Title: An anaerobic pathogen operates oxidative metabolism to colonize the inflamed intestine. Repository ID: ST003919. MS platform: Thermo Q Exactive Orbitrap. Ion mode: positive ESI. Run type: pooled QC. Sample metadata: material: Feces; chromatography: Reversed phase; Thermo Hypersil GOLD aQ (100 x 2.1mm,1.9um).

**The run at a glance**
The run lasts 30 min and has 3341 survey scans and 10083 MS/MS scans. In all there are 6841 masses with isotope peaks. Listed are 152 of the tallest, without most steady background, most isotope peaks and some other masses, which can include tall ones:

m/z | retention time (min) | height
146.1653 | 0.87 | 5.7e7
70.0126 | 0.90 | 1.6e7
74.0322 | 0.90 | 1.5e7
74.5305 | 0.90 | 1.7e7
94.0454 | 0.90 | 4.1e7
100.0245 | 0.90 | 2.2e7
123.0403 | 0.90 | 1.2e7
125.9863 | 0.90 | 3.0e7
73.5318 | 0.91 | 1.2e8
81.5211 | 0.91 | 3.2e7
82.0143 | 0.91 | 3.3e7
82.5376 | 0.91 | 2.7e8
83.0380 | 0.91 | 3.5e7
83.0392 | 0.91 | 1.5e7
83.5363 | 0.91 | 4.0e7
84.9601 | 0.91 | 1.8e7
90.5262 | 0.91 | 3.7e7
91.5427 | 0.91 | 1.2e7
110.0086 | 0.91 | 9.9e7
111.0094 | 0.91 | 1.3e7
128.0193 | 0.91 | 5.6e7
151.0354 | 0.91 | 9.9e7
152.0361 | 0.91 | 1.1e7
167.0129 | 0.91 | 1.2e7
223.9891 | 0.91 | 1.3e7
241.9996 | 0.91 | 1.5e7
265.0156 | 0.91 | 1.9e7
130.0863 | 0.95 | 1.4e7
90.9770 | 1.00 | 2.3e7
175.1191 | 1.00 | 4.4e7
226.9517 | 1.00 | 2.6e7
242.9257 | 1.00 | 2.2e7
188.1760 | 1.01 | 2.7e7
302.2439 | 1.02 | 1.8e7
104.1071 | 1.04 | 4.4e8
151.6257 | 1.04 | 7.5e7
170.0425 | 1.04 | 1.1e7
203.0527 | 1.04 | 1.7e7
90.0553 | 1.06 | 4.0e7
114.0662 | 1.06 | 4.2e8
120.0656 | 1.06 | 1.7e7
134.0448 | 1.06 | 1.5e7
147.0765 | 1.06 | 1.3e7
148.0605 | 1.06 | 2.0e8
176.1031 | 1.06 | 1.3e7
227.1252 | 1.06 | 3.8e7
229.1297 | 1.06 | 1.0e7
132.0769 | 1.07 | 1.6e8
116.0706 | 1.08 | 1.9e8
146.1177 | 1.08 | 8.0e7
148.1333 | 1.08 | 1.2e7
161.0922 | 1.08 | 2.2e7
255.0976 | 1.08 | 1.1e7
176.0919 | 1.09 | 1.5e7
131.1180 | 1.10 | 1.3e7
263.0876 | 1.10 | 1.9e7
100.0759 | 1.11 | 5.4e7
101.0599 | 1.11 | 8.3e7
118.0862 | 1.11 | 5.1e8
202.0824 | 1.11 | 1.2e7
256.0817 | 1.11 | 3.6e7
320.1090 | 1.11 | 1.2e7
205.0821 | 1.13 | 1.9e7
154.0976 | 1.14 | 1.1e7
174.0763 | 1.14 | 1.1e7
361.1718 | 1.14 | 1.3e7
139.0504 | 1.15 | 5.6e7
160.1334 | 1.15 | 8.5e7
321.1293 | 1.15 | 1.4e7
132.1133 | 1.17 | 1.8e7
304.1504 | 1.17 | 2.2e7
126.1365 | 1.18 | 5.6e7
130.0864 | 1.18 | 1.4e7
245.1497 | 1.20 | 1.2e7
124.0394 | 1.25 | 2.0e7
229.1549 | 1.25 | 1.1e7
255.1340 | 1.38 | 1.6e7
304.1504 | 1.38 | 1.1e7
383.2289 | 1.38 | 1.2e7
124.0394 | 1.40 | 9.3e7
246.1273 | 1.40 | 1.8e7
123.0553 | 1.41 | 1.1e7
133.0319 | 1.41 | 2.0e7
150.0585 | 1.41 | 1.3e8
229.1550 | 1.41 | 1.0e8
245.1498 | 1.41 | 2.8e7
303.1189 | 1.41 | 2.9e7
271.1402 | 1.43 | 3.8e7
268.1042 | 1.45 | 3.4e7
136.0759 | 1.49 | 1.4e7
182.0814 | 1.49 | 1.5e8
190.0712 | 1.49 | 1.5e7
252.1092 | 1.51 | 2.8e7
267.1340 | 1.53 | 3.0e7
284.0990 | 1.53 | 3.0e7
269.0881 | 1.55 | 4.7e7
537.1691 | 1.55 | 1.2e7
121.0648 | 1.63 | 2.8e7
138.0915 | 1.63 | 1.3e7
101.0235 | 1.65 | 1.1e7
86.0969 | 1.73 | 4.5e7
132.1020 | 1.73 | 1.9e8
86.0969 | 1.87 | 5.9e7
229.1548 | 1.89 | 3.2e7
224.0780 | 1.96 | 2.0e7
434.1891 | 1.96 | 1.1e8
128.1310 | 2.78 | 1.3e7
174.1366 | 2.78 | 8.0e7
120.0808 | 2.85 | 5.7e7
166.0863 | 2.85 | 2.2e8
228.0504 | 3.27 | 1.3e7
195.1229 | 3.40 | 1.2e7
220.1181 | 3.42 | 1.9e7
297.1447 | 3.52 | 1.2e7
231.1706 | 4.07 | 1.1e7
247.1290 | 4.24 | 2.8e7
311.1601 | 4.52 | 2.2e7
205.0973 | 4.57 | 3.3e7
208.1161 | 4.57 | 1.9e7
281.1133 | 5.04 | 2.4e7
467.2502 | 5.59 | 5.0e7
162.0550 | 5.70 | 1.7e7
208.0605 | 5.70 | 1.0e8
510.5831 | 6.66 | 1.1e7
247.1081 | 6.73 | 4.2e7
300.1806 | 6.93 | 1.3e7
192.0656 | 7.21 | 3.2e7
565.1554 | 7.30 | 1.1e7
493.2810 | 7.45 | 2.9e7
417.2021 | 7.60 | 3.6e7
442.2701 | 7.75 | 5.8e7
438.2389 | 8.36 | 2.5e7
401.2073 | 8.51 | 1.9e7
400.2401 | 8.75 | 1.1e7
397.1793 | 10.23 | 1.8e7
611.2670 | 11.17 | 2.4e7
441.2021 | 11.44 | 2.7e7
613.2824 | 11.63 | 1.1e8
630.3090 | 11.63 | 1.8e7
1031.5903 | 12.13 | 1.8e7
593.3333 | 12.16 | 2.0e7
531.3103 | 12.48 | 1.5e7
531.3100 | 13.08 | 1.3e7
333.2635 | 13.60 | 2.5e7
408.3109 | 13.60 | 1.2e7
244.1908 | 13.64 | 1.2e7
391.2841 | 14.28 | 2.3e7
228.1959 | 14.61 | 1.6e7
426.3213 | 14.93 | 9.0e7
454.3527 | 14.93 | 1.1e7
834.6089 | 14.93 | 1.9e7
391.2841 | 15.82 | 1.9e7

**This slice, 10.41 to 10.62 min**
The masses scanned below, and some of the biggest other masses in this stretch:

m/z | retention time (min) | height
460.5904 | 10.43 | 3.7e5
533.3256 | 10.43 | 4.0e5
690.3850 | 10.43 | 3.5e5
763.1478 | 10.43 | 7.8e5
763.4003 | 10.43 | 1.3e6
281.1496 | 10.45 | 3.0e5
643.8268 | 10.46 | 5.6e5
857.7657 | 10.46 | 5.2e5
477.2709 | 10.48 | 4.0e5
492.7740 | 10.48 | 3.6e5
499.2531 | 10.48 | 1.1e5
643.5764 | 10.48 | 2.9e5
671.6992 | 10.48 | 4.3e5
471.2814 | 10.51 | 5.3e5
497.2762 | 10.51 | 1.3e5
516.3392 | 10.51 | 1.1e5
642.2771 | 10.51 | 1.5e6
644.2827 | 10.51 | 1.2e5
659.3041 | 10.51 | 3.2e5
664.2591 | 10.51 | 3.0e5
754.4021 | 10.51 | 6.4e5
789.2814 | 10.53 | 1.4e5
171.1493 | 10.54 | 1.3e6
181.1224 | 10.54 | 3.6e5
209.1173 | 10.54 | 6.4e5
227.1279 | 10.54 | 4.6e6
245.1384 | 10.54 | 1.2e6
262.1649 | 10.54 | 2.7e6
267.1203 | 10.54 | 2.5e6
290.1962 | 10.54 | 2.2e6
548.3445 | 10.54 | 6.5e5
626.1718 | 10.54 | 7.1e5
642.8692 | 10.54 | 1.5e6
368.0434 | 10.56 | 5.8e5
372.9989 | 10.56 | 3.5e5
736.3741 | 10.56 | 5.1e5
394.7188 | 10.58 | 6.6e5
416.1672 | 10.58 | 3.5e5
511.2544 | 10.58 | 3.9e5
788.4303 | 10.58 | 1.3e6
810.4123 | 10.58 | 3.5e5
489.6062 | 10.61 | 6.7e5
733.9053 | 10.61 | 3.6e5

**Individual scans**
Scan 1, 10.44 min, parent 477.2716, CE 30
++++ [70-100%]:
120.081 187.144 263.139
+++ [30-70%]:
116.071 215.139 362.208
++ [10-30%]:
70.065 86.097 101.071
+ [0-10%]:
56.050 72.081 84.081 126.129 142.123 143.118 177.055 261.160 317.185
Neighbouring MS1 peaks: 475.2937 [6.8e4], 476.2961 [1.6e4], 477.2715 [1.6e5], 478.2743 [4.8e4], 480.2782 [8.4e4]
Fragment formulas: 263.139 C14H19N2O3+, 187.144 C9H19N2O2+, 120.081 C8H10N+. C24H37N4O6+; most likely C24H36N4O6 as [M+H]+. No structure assigned.
Candidates for C24H36N4O6 [M+H]+, with the chance of each:
CCC(C)C(NC(=O)C(N)C(C)O)C(=O)NC(Cc1ccccc1)C(=O)N1CCCC1C(=O)O (in silico) 0.19
CC(C)CC(NC(=O)C(N)C(C)O)C(=O)NC(Cc1ccccc1)C(=O)N1CCCC1C(=O)O (in silico) 0.03
not listed 0.78

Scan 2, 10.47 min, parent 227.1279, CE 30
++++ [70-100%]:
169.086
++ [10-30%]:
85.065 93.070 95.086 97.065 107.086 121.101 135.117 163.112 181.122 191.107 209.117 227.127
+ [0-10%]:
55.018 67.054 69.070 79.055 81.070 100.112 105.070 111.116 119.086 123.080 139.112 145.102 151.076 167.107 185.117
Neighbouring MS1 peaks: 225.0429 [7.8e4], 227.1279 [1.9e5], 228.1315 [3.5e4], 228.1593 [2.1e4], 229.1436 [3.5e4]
Composition C12H19O4+; not identified further.

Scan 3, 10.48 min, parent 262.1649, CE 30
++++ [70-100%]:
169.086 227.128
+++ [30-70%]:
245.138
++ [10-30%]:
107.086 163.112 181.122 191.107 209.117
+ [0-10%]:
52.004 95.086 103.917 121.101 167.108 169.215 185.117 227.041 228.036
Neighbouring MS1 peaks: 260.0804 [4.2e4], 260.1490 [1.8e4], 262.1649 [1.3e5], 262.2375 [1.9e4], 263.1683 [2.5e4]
C12H24NO5+; most likely C12H20O5 as [M+NH4]+. No structure assigned.

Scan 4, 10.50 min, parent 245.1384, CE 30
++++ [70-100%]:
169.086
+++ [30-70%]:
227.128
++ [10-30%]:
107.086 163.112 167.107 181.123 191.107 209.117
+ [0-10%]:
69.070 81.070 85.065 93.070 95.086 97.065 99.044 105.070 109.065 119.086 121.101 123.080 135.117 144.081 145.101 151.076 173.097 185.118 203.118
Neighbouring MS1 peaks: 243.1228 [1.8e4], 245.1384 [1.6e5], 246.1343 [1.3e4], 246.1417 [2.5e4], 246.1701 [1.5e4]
Comes out with scan 3, and together they fit one molecule, C12H20O5, as [M+NH4]+ there and [M+H]+ here. So this ion is probably C12H21O5+.

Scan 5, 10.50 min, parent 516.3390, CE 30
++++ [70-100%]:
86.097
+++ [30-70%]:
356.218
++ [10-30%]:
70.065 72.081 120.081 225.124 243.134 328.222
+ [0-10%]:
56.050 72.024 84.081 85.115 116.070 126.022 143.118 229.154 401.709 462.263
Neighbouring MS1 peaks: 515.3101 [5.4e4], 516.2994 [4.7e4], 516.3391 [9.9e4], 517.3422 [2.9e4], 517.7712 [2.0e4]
Best ion formula, uncertain: C24H46N5O7+. The call may need more than this one scan.

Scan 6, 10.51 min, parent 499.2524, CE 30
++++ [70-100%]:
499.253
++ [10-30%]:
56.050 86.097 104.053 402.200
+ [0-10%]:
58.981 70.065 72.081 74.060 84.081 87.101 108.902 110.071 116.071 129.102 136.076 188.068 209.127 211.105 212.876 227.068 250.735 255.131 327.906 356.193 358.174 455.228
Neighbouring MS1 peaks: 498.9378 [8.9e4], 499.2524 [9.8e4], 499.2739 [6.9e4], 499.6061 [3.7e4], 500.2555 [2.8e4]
Elutes with scan 1, and together they fit one molecule, C24H36N4O6, as [M+H]+ there and [M+Na]+ here. That would make the ion C24H36N4NaO6+.

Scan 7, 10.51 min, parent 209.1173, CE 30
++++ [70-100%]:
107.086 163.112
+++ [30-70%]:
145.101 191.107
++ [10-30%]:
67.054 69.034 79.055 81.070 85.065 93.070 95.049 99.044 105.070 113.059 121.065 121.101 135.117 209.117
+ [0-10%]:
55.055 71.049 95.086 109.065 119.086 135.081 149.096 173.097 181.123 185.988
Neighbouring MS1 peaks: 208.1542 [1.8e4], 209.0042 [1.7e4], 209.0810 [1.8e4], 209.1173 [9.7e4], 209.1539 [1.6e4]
Elutes with scan 3, and together they fit one molecule, C12H20O5, as [M+NH4]+ there and [M+H-2H2O]+ here. That would make the ion C12H17O3+.

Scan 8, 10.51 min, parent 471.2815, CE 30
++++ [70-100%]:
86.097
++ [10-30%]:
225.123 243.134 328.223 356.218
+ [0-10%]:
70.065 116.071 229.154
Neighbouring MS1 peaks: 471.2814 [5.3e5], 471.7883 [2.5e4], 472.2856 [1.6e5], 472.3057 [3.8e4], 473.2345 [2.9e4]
C22H39N4O7+; most likely C22H38N4O7 as [M+H]+. No structure assigned.

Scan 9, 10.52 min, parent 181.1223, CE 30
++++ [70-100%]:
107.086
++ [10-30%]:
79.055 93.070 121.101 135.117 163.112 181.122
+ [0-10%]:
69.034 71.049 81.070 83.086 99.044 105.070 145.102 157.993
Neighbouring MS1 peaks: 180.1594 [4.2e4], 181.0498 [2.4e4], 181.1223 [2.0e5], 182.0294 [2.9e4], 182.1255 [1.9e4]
Comes out with scan 3, which has this ion among its fragments, so it may be a piece broken off in the ion source. Without that clue: Level 3: C11H16O2 | [M+H]+ | Dihydroactinidiolide or isomer | CC1(C)CCCC2(C)OC(=O)C=C12

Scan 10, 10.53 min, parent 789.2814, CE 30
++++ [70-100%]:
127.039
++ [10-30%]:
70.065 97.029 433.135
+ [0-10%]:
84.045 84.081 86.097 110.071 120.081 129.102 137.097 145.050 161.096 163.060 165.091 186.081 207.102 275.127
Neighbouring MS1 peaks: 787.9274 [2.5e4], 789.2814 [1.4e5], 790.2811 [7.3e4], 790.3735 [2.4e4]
Fragments with one fitting formula: 165.091 C10H13O2+, 127.039 C6H7O3+, 97.029 C5H5O2+, 86.097 C5H12N+, 70.065 C4H8N+. Formula: undetermined. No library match.

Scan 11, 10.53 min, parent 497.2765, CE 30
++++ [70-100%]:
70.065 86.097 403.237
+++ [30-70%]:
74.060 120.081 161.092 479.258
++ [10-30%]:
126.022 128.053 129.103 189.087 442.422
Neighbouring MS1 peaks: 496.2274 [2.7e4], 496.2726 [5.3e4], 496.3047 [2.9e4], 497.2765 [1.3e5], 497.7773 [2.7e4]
Best ion formula, uncertain: C22H42N4NaO5S+. Another ion of the same compound would help confirm this.

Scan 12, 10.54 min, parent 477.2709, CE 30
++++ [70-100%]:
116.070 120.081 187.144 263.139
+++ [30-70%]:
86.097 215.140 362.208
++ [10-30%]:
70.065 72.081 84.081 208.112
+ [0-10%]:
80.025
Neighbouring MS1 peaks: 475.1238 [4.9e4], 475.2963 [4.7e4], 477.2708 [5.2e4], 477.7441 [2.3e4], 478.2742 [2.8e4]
C24H37N4O6+; most likely C24H36N4O6 as [M+H]+. No structure assigned. Likely class: Polypeptides.
Candidates for C24H36N4O6 [M+H]+, with the chance of each:
CCC(C)C(NC(=O)C(N)C(C)O)C(=O)NC(Cc1ccccc1)C(=O)N1CCCC1C(=O)O (in silico) 0.19
CC(C)CC(NC(=O)C(N)C(C)O)C(=O)NC(Cc1ccccc1)C(=O)N1CCCC1C(=O)O (in silico) 0.03
not listed 0.78

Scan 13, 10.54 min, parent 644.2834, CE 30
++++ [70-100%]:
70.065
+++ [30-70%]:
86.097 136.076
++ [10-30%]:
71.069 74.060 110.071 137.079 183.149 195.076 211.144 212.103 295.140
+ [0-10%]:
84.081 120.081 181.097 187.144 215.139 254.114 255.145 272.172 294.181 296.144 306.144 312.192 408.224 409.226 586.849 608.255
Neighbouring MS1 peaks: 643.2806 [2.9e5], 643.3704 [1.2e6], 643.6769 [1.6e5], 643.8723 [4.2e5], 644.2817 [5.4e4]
C31H40N5O10+; most likely C31H39N5O10 as [M+H]+. No structure assigned. What was isolated is the M+2 isotope of that ion. The spectrum may be mixed.

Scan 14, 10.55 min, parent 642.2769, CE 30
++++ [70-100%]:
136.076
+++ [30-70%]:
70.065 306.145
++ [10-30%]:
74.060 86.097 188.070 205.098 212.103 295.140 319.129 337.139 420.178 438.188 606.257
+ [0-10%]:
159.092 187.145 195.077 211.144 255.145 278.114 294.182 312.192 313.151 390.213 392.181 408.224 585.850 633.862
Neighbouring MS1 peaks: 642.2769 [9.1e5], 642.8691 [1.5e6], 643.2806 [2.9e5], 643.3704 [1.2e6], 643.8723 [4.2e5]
Fragment formulas: 306.145 C15H20N3O4+, 136.076 C8H10NO+, 74.060 C3H8NO+, 70.065 C4H8N+. C31H40N5O10+; most likely C31H39N5O10 as [M+H]+. No structure assigned.
Candidates for C31H39N5O10 [M+H]+, with the chance of each:
CC(O)C(=O)NC(C(=O)NC(Cc1ccc(O)cc1)C(=O)NC(C(=O)NC(Cc1c[nH]c2ccccc12)C(=O)O)C(C)O)C(C)O (in silico) 0.21
not listed 0.79

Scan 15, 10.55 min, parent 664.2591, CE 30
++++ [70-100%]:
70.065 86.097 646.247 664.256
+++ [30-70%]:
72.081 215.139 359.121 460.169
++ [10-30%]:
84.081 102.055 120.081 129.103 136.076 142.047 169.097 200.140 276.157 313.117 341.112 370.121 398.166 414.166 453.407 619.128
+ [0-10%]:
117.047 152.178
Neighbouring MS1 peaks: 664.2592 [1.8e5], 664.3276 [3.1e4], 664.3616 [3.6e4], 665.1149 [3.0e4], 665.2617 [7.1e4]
Appears at about the same time as scan 14, and together they fit one molecule, C31H39N5O10, as [M+H]+ there and [M+Na]+ here. That would make the ion C31H39N5NaO10+.

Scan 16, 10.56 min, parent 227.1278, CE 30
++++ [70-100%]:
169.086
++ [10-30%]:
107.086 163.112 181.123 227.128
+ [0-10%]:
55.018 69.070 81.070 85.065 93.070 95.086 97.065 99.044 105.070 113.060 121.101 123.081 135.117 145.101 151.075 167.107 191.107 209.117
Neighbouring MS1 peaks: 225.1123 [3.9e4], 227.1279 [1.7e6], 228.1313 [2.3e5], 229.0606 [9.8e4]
Elutes with scan 3, and the two masses fit one molecule, C12H20O5, as [M+NH4]+ there and [M+H-H2O]+ here. The ion is then C12H19O4+.

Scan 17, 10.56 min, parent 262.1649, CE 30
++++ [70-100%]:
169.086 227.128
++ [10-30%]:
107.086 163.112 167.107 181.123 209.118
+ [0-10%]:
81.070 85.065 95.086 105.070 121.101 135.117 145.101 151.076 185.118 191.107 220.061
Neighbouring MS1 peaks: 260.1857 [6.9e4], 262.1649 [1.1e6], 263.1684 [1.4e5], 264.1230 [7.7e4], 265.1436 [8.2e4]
Fragments: 227.128 C12H19O4+, 169.086 C9H13O3+. Composition C12H24NO5+; not identified further.

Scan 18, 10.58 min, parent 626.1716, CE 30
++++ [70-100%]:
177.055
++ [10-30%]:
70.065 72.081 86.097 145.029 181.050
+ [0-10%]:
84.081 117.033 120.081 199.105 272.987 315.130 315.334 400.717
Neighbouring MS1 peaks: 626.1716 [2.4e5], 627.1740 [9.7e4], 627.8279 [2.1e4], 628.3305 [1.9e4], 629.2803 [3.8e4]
Composition C27H32NO16+; not identified further.

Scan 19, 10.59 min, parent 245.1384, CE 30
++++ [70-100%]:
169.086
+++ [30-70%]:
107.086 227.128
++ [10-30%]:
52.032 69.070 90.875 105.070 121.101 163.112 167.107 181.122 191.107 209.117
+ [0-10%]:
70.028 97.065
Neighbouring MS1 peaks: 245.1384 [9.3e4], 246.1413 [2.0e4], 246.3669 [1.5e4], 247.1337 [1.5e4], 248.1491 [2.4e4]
Appears at about the same time as scan 3, and the two masses fit one molecule, C12H20O5, as [M+NH4]+ there and [M+H]+ here. The ion is then C12H21O5+.

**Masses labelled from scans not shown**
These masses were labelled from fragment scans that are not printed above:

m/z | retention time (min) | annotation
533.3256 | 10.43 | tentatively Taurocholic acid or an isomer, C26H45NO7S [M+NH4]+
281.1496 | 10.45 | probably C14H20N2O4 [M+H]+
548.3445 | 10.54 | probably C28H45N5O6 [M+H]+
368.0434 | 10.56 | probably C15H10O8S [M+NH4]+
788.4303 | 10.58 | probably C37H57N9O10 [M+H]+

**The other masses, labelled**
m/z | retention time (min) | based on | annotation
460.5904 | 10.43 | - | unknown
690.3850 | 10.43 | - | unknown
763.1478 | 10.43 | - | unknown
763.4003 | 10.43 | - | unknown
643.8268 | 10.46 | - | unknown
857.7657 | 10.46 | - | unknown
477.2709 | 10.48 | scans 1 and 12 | probably C24H36N4O6 [M+H]+
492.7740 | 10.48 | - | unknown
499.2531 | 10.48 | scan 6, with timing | probably [M+Na]+ of the molecule that gives 477.2709 (C24H36N4O6)
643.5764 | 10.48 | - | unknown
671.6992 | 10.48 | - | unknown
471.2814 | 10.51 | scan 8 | probably C22H38N4O7 [M+H]+
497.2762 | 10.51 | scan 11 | tentatively C22H42N4NaO5S+
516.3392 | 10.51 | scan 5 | tentatively C24H46N5O7+
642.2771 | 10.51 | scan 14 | probably C31H39N5O10 [M+H]+
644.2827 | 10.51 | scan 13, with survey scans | probably an isotope peak of 642.2771
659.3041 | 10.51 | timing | probably [M+NH4]+ of the molecule that gives 642.2771 (C31H39N5O10)
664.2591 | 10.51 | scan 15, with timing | probably [M+Na]+ of the molecule that gives 642.2771 (C31H39N5O10)
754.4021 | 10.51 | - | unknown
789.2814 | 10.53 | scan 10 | unknown
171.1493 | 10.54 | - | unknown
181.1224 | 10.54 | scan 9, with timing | tentatively Dihydroactinidiolide or an isomer, C11H16O2 [M+H]+, though it may just be an in-source fragment of the molecule that gives 262.1649 (C12H20O5)
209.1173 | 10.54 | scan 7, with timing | probably [M+H-2H2O]+ of the molecule that gives 262.1649 (C12H20O5)
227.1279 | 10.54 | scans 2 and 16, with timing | probably [M+H-H2O]+ of the molecule that gives 262.1649 (C12H20O5)
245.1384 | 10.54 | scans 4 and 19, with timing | probably [M+H]+ of the molecule that gives 262.1649 (C12H20O5)
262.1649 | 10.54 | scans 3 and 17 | probably C12H20O5 [M+NH4]+
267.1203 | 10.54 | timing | probably [M+Na]+ of the molecule that gives 262.1649 (C12H20O5)
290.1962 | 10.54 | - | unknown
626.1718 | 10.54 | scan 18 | C27H32NO16+
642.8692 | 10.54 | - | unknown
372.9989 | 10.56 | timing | probably [M+Na]+ of the molecule that gives 368.0434 (C15H10O8S)
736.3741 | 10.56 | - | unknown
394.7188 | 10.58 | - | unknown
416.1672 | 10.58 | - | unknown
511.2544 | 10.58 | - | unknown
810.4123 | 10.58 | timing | probably [M+Na]+ of the molecule that gives 788.4303 (C37H57N9O10)
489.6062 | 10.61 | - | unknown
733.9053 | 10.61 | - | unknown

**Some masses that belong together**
- At 10.48 min, 2 masses probably come from one molecule, C24H36N4O6: 477.2709 [M+H]+ and 499.2531 [M+Na]+.
- At 10.51 min, 3 masses probably come from one molecule, C31H39N5O10: 642.2771 [M+H]+, 664.2591 [M+Na]+ and 659.3041 [M+NH4]+.
- At 10.54 min, 5 masses probably come from one molecule, C12H20O5: 262.1649 [M+NH4]+, 245.1384 [M+H]+, 267.1203 [M+Na]+, 227.1279 [M+H-H2O]+ and 209.1173 [M+H-2H2O]+.
- At 10.56 min, 2 masses probably come from one molecule, C15H10O8S: 368.0434 [M+NH4]+ and 372.9989 [M+Na]+.
- At 10.58 min, 2 masses probably come from one molecule, C37H57N9O10: 788.4303 [M+H]+ and 810.4123 [M+Na]+.